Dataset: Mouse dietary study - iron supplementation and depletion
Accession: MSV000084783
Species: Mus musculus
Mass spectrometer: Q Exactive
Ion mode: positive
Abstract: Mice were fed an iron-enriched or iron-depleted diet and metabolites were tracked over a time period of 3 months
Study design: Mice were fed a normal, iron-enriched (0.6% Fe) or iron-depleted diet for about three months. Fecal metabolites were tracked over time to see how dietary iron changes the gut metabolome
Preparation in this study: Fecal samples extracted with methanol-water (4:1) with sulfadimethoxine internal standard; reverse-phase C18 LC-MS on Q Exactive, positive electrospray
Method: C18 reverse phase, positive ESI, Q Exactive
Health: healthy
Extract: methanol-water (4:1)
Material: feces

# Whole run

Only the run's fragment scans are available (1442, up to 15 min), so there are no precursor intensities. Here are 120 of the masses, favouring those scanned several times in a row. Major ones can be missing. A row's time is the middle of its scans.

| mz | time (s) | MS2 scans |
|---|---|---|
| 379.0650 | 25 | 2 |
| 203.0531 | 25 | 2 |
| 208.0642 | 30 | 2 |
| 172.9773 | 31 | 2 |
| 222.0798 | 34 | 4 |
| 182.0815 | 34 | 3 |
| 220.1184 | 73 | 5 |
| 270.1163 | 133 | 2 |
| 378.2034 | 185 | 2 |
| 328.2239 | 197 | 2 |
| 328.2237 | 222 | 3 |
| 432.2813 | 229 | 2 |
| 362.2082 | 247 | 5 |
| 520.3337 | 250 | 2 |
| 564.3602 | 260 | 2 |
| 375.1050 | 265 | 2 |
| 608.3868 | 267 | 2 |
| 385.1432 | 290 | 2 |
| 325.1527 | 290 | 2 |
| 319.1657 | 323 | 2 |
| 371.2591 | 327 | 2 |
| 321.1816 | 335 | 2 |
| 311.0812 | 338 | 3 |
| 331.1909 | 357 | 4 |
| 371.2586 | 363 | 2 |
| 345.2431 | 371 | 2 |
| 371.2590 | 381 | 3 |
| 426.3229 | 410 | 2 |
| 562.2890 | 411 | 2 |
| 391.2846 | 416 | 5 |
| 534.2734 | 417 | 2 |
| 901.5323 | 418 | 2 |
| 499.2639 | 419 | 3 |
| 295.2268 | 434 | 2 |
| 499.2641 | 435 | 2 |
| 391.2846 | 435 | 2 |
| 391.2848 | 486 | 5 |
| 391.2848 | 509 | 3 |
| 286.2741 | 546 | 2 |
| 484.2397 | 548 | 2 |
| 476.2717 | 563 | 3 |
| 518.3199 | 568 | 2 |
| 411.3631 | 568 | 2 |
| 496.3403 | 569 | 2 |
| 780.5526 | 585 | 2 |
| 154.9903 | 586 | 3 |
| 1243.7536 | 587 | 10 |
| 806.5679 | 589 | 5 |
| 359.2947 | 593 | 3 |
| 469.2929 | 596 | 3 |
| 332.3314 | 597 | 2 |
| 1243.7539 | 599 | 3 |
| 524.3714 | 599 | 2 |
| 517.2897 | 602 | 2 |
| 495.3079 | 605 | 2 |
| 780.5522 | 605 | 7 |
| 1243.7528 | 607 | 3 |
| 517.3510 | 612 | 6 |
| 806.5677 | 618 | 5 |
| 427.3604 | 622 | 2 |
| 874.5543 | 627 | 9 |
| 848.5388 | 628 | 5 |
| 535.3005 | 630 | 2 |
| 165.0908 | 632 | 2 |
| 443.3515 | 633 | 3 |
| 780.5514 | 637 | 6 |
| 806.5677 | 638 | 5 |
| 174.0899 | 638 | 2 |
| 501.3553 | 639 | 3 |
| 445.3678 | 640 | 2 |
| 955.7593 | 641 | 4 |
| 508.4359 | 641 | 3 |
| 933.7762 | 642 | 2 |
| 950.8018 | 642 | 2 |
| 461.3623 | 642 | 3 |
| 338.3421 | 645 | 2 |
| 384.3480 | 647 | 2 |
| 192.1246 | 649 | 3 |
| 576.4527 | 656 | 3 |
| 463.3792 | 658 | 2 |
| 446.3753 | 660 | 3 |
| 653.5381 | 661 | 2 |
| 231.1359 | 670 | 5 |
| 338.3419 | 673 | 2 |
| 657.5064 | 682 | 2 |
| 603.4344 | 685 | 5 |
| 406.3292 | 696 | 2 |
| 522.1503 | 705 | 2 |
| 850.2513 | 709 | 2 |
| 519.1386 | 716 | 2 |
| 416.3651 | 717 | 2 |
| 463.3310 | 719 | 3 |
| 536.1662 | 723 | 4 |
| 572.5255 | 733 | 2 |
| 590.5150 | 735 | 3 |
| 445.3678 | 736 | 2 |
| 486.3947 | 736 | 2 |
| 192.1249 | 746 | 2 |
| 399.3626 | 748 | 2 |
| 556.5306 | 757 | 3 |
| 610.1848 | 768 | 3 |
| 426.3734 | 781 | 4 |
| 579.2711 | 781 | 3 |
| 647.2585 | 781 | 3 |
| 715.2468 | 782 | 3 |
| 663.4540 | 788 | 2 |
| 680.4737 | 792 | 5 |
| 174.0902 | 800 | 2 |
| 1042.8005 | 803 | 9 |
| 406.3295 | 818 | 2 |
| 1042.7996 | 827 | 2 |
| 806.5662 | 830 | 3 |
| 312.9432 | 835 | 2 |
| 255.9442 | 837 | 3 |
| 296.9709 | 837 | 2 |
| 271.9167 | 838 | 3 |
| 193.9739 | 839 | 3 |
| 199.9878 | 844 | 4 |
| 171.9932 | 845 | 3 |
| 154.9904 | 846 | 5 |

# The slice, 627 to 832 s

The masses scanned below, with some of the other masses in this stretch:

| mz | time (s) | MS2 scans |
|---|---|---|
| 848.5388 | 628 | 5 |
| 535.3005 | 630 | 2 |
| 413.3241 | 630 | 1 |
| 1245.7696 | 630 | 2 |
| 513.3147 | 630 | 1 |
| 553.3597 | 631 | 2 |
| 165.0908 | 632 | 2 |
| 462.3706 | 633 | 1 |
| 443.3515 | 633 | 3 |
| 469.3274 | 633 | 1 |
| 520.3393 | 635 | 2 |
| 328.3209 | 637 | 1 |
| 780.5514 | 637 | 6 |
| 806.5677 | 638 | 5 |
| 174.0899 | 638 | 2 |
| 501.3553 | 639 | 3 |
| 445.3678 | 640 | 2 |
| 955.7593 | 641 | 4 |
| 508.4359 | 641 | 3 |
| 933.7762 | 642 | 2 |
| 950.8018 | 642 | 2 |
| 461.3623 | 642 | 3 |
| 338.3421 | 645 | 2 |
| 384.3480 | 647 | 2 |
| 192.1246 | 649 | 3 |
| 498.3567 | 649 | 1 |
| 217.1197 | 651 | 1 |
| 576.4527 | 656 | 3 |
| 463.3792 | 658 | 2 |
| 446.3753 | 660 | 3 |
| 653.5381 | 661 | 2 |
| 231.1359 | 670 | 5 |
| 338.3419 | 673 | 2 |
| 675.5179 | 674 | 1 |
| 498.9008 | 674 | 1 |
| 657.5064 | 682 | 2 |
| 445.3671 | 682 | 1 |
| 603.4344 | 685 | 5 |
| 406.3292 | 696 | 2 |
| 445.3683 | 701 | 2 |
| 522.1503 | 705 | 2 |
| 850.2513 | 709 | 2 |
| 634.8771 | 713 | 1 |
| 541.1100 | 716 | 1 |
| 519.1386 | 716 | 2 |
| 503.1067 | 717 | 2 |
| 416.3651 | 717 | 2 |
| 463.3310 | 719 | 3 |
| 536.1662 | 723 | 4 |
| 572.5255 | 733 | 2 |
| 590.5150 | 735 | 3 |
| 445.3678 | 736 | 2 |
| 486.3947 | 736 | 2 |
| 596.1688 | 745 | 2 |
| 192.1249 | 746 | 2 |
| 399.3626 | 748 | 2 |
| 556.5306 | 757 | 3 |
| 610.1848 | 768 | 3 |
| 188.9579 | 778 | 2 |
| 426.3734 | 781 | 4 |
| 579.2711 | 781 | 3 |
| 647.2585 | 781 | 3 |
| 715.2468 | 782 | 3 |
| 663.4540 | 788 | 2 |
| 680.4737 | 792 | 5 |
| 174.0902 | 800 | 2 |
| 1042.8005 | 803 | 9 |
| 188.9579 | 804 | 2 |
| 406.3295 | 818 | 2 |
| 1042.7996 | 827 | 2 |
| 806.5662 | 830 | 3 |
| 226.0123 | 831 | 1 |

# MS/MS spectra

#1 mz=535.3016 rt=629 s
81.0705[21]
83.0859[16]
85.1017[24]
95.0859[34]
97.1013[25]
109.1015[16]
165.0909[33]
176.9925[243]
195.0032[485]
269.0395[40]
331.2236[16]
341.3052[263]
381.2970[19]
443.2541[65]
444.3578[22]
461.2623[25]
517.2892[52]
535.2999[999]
Probably LPG 18:0, C24H49O9P, as [M+Na]+.
Peaks: 535.2999 = C24H49NaO9P+ precursor; 443.2541 = C21H41NaO6P+; 341.3052 = C21H41O3+; 195.0032 = C3H9NaO6P+; 176.9925 = C3H7NaO5P+; 165.0909 = C10H13O2+; 97.1013 = C7H13+; 95.0859 = C7H11+; 85.1017 = C6H13+; 81.0705 = C6H9+

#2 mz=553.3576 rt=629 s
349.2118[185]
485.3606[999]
Tentative formulas, best first: C26H50N4NaO7+, score 0.10.

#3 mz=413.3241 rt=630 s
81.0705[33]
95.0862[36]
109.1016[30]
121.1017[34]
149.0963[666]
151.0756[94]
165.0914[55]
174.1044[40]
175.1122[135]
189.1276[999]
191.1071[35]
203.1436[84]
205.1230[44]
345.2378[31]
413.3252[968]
By mass alone: 149.0963 C10H13O+.

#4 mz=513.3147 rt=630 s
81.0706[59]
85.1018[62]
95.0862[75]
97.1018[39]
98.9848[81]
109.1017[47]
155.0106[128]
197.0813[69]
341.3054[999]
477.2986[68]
Tentative formulas, best first: C24H46N2NaO8+, score 0.09. By mass alone: 95.0862 C7H11+, 85.1018 C6H13+, 81.0706 C6H9+.

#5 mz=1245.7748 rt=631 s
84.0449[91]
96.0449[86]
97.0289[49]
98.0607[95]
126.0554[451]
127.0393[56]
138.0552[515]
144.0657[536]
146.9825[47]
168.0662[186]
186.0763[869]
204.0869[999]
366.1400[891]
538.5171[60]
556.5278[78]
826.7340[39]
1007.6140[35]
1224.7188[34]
Likely formula C60H112N2O24 ([M+H]+, ion C60H113N2O24+). Likely class: Sphingolipids.
Peaks: 366.1400 = C14H24NO10+; 204.0869 = C8H14NO5+; 186.0763 = C8H12NO4+; 168.0662 = C8H10NO3+; 144.0657 = C6H10NO3+; 138.0552 = C7H8NO2+; 127.0393 = C6H7O3+; 126.0554 = C6H8NO2+; 98.0607 = C5H8NO+; 97.0289 = C5H5O2+; 96.0449 = C5H6NO+; 84.0449 = C4H6NO+
Structure candidates for C60H112N2O24 [M+H]+, most likely first: GA1 t18:0/16:0, CCCCCCCCCCCCCCCC(=O)NC(COC1OC(CO)C(OC2OC(CO)C(OC3OC(CO)C(O)C(OC4OC(CO)C(O)C(O)C4O)C3NC(C)=O)C(O)C2O)C(O)C1O)C(O)C(O)CCCCCCCCCCCCCC (0.11); Gb4Cer t18:0/16:0, CCCCCCCCCCCCCCCC(=O)NC(COC1OC(CO)C(OC2OC(CO)C(OC3OC(CO)C(O)C(OC4OC(CO)C(O)C(O)C4NC(C)=O)C3O)C(O)C2O)C(O)C1O)C(O)C(O)CCCCCCCCCCCCCC (0.07); iGb4Cer t18:0/16:0, CCCCCCCCCCCCCCCC(=O)NC(COC1OC(CO)C(OC2OC(CO)C(O)C(OC3OC(CO)C(O)C(OC4OC(CO)C(O)C(O)C4NC(C)=O)C3O)C2O)C(O)C1O)C(O)C(O)CCCCCCCCCCCCCC (0.07); something else (0.75)

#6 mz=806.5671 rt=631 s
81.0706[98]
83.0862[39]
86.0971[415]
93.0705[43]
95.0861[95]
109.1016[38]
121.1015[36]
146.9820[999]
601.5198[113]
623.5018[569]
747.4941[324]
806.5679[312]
Ion formula probably C44H82NNaO8P+. Likely class: Glycerophospholipids.
Peaks: 806.5679 = C44H82NNaO8P+ precursor; 747.4941 = C41H73NaO8P+; 146.9820 = C2H5NaO4P+; 95.0861 = C7H11+; 93.0705 = C7H9+; 86.0971 = C5H12N+; 81.0706 = C6H9+

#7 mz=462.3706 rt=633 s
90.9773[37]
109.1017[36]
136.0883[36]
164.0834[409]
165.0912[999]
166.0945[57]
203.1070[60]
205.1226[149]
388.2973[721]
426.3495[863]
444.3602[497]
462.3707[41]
Tentative formulas, best first: C25H53NO4P+, score 0.56; C27H48N3O3+, score 0.41. If right, neutral C25H52NO4P, [M+H]+. Assuming C25H53NO4P+: fragment formulas: 444.3602 C25H51NO3P+, 388.2973 C21H43NO3P+. Mass differences fit H2O to 444.3602, 2 H2O to 426.3495.

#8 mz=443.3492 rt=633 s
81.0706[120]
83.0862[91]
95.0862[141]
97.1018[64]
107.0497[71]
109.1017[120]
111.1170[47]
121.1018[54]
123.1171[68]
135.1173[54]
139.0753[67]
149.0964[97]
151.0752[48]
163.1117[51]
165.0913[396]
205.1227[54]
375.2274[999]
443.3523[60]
By mass alone: 149.0964 C10H13O+, 135.1173 C10H15+, 123.1171 C9H15+, 121.1018 C9H13+, 109.1017 C8H13+, 107.0497 C7H7O+, 97.1018 C7H13+, 95.0862 C7H11+, 83.0862 C6H11+, 81.0706 C6H9+.

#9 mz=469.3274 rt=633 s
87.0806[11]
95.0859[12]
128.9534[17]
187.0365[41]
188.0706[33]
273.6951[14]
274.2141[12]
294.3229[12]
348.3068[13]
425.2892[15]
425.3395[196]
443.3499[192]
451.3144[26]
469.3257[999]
Mass differences fit CO2 to 425.3395. By mass alone: 95.0859 C7H11+, 87.0806 C5H11O+.

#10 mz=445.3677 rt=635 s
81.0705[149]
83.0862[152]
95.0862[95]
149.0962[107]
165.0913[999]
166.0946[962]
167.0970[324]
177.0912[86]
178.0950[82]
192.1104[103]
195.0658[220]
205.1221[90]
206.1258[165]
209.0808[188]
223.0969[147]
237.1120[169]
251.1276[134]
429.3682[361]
Likely formula C29H48O3 ([M+H]+, ion C29H49O3+). Some main peaks are unassigned, so the spectrum may be mixed.

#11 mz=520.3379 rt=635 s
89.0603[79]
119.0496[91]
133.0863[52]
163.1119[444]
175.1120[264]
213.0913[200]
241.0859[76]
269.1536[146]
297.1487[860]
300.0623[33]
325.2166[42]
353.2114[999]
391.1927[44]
By mass alone: 133.0863 C6H13O3+, 89.0603 C4H9O2+.

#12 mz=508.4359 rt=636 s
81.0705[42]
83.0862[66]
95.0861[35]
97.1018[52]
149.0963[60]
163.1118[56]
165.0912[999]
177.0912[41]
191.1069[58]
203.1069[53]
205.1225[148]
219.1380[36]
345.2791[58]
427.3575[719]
Likely formula C31H54O4 ([M+NH4]+, ion C31H58NO4+). Likely class: Prenol lipids.
Peaks: 427.3575 = C29H47O2+; 205.1225 = C13H17O2+; 203.1069 = C13H15O2+; 191.1069 = C12H15O2+; 177.0912 = C11H13O2+; 165.0912 = C10H13O2+; 163.1118 = C11H15O+; 149.0963 = C10H13O+; 97.1018 = C7H13+; 83.0862 = C6H11+; 81.0705 = C6H9+

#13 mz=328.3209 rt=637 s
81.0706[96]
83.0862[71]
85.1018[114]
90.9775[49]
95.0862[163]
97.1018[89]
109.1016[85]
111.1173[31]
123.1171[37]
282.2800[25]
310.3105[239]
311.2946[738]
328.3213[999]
Likely NAE 18:0, CCCCCCCCCCCCCCCCCC(=O)NCCO or a close isomer (C20H41NO2, [M+H]+). Likely class: Organonitrogen compounds.
Peaks: 328.3213 = C20H42NO2+ precursor; 311.2946 = C20H39O2+; 310.3105 = C20H40NO+; 123.1171 = C9H15+; 111.1173 = C8H15+; 109.1016 = C8H13+; 97.1018 = C7H13+; 95.0862 = C7H11+; 85.1018 = C6H13+; 83.0862 = C6H11+; 81.0706 = C6H9+

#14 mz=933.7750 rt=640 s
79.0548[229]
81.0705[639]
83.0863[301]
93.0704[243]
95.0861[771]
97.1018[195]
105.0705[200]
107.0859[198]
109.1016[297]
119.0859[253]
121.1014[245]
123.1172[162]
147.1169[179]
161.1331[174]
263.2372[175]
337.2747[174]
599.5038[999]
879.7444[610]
Ion formula probably C57H105O9+.
Peaks: 879.7444 = C57H99O6+; 599.5038 = C39H67O4+; 337.2747 = C21H37O3+; 263.2372 = C18H31O+; 161.1331 = C12H17+; 147.1169 = C11H15+; 123.1172 = C9H15+; 121.1014 = C9H13+; 119.0859 = C9H11+; 109.1016 = C8H13+; 107.0859 = C8H11+; 105.0705 = C8H9+; 97.1018 = C7H13+; 95.0861 = C7H11+; 93.0704 = C7H9+; 83.0863 = C6H11+; 81.0705 = C6H9+; 79.0548 = C6H7+

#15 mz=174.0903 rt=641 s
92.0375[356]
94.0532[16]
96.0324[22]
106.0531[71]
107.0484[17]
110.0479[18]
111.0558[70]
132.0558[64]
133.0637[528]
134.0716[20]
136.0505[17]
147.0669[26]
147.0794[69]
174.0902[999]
Mass differences fit HCN to 147.0794. By mass alone: 132.0558 C7H6N3+.

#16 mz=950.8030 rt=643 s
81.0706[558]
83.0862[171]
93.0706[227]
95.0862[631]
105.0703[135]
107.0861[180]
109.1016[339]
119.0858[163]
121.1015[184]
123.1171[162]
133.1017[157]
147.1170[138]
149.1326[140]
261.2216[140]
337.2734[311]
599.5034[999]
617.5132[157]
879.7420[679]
Ion formula probably C57H108NO9+.
Peaks: 261.2216 = C18H29O+; 149.1326 = C11H17+; 147.1170 = C11H15+; 133.1017 = C10H13+; 123.1171 = C9H15+; 121.1015 = C9H13+; 119.0858 = C9H11+; 109.1016 = C8H13+; 107.0861 = C8H11+; 105.0703 = C8H9+; 95.0862 = C7H11+; 93.0706 = C7H9+; 83.0862 = C6H11+; 81.0706 = C6H9+

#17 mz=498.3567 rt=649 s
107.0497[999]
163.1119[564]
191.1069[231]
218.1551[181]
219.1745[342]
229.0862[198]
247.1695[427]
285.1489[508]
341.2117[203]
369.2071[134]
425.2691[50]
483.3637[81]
Likely formula C31H44O4 ([M+NH4]+, ion C31H48NO4+).
Peaks: 425.2691 = C27H37O4+; 369.2071 = C23H29O4+; 341.2117 = C22H29O3+; 285.1489 = C18H21O3+; 247.1695 = C16H23O2+; 229.0862 = C14H13O3+; 219.1745 = C15H23O+; 218.1551 = C14H20NO+; 191.1069 = C12H15O2+; 163.1119 = C11H15O+; 107.0497 = C7H7O+

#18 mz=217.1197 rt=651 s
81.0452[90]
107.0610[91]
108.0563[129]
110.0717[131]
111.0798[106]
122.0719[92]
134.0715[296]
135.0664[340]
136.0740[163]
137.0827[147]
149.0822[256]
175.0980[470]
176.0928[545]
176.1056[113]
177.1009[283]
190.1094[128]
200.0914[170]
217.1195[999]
Ion formula probably C10H13N6+.
Peaks: 217.1195 = C10H13N6+ precursor; 190.1094 = C9H12N5+; 177.1009 = C8H11N5+•; 176.1056 = C9H12N4+•; 176.0928 = C8H10N5+; 175.0980 = C9H11N4+; 149.0822 = C7H9N4+; 137.0827 = C6H9N4+; 136.0740 = C6H8N4+•; 135.0664 = C6H7N4+; 134.0715 = C7H8N3+; 122.0719 = C6H8N3+; 110.0717 = C5H8N3+; 108.0563 = C5H6N3+; 107.0610 = C6H7N2+; 81.0452 = C4H5N2+

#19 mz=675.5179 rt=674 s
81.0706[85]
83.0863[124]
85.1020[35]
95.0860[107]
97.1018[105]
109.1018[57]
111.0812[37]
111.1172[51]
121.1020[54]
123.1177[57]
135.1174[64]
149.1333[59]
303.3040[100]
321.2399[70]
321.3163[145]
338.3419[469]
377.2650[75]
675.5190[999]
Tentative formulas, best first: C36H71N2O9+, score 0.10. By mass alone: 149.1333 C11H17+, 135.1174 C10H15+, 123.1177 C9H15+, 121.1020 C9H13+, 111.1172 C8H15+, 111.0812 C7H11O+, 109.1018 C8H13+, 97.1018 C7H13+, 95.0860 C7H11+, 85.1020 C6H13+, 83.0863 C6H11+, 81.0706 C6H9+.

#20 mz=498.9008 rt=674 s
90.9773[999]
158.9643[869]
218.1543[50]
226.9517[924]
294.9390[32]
Likely salt cluster ion.

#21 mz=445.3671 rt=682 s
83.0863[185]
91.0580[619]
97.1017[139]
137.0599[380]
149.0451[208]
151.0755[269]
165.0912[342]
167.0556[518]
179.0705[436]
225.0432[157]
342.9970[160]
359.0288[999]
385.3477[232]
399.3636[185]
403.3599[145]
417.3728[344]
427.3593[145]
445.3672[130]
Composition C29H49O3+; not identified further. Likely class: Prenol lipids. This scan alone may not settle the call.
Peaks: 445.3672 = C29H49O3+ precursor; 427.3593 = C29H47O2+; 417.3728 = C28H49O2+; 403.3599 = C27H47O2+; 399.3636 = C28H47O+; 385.3477 = C27H45O+; 179.0705 = C10H11O3+; 165.0912 = C10H13O2+; 151.0755 = C9H11O2+; 137.0599 = C8H9O2+; 97.1017 = C7H13+; 83.0863 = C6H11+
Structure candidates for C29H48O3 [M+H]+, most likely first: CC(=O)Oc1cc(C)c2c(c1)CCC(C)(CCCC(C)CCCC(C)CCCC(C)C)O2 (0.16); Cc1c(C)c2c(c(C=O)c1O)CCC(C)(CCCC(C)CCCC(C)CCCC(C)C)O2 (0.07); CC(=CCC1=C(C)C(=O)C2(C)OC2(C)C1=O)CCCC(C)CCCC(C)CCCC(C)C (0.04); Cc1c(OC=O)cc2c(c1C)OC(C)(CCCC(C)CCCC(C)CCCC(C)C)CC2 (0.03); Cc1c(O)c(C=O)c(C)c2c1CCC(C)(CCCC(C)CCCC(C)CCCC(C)C)O2 (0.03); something else (0.67)

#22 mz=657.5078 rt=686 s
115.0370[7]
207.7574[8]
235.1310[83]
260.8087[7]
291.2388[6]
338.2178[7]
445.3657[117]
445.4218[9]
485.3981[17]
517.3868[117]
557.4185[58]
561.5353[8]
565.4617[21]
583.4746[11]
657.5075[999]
Tentative formulas, best first: C39H70NaO6+, score 0.12.

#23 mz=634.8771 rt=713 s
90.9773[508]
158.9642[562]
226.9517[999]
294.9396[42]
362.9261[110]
Likely salt cluster ion.

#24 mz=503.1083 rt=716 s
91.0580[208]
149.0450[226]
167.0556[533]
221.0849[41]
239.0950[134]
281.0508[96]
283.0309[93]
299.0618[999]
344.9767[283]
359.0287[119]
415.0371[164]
Likely siloxane background ion.

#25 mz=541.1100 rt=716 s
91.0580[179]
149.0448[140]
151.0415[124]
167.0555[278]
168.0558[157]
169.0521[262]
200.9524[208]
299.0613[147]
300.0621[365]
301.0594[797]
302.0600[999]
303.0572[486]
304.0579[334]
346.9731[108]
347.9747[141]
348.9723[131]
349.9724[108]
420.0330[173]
By mass alone: 168.0558 C10H6N3+.

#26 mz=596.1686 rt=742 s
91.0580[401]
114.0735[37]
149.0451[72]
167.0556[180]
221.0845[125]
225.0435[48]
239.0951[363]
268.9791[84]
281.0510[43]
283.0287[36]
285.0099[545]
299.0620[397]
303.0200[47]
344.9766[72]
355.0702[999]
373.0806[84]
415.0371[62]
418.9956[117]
Likely siloxane background ion.

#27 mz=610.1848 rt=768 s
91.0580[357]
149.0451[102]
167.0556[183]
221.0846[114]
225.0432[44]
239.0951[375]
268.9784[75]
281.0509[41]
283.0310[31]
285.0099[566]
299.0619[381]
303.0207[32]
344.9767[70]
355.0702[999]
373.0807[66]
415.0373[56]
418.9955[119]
Likely siloxane background ion.

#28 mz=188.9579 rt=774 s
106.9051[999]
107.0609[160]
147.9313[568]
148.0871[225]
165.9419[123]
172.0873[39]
Unknown.

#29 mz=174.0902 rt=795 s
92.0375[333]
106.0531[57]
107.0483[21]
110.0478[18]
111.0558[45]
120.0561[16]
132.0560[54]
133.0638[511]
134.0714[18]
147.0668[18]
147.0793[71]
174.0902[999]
Mass differences fit HCN to 147.0793. By mass alone: 132.0560 C7H6N3+.

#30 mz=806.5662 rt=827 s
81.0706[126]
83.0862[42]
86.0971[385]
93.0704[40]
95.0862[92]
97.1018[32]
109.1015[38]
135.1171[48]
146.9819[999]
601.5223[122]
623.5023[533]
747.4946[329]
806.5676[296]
Likely formula C44H82NO8P ([M+Na]+, ion C44H82NNaO8P+). Likely class: Glycerophospholipids.
Peaks: 806.5676 = C44H82NNaO8P+ precursor; 747.4946 = C41H73NaO8P+; 601.5223 = C39H69O4+; 146.9819 = C2H5NaO4P+; 135.1171 = C10H15+; 95.0862 = C7H11+; 86.0971 = C5H12N+; 83.0862 = C6H11+; 81.0706 = C6H9+

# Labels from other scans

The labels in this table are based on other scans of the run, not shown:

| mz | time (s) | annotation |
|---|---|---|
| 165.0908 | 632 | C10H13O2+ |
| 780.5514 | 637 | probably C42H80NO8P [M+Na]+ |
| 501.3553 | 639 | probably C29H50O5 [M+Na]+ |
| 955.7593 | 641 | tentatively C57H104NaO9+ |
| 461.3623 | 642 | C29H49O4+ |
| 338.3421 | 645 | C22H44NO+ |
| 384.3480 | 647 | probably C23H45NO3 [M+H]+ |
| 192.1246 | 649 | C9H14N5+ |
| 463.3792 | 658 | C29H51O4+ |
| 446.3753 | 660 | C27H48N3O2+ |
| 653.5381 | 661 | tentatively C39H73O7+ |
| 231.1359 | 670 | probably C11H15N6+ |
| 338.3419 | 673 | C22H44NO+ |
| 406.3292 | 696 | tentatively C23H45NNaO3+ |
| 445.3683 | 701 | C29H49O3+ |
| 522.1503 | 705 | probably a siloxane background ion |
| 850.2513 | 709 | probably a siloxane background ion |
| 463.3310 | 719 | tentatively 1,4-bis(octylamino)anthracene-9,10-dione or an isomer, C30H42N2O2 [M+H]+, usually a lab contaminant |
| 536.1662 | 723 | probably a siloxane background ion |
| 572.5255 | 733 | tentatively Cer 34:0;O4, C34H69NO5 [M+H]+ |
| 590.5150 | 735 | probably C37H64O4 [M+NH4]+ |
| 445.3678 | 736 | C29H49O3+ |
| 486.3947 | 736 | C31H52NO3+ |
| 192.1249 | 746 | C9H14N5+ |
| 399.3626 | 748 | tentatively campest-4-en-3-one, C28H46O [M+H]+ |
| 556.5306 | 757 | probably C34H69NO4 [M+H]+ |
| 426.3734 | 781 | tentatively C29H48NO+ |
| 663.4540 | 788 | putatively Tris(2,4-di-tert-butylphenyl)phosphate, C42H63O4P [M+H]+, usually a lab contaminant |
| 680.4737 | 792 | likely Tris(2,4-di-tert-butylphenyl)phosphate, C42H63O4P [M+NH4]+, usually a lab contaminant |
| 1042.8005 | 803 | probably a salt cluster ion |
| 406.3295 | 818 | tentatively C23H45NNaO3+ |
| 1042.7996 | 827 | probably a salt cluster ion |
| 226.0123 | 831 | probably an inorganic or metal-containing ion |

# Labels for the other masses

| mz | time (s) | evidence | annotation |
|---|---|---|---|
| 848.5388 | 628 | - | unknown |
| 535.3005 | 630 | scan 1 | likely LPG 18:0, C24H49O9P [M+Na]+ |
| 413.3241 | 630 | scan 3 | unknown |
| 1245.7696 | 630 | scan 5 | probably C60H112N2O24 [M+H]+ |
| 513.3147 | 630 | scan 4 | unknown |
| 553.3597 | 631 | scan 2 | unknown |
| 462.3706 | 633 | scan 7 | unknown |
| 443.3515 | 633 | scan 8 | unknown |
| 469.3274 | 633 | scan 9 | unknown |
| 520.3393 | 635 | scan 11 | unknown |
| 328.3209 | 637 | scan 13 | likely NAE 18:0 or an isomer, C20H41NO2 [M+H]+ |
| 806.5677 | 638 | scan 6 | tentatively C44H82NNaO8P+ |
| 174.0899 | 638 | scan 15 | unknown |
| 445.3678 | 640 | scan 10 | probably C29H48O3 [M+H]+ (the spectrum may be mixed) |
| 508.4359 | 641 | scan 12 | probably C31H54O4 [M+NH4]+ |
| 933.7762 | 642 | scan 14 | tentatively C57H105O9+ |
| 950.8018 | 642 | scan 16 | tentatively C57H108NO9+ |
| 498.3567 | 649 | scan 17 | probably C31H44O4 [M+NH4]+ |
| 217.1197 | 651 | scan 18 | tentatively C10H13N6+ |
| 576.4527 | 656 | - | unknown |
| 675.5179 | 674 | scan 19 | unknown |
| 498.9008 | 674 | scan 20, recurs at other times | probably a salt cluster ion (perhaps background, or a peak's tail) |
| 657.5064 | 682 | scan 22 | unknown |
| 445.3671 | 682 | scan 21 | probably C29H49O3+ |
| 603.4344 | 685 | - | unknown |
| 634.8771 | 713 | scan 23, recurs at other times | probably a salt cluster ion (perhaps background, or a peak's tail) |
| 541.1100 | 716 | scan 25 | unknown |
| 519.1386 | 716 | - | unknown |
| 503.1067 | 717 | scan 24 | probably a siloxane background ion |
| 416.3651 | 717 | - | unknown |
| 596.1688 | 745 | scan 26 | probably a siloxane background ion |
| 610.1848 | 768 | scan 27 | probably a siloxane background ion |
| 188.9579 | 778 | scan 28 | unknown |
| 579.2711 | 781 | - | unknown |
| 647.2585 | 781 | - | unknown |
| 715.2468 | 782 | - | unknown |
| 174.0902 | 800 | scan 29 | unknown |
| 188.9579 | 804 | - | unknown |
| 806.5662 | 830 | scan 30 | probably C44H82NO8P [M+Na]+ |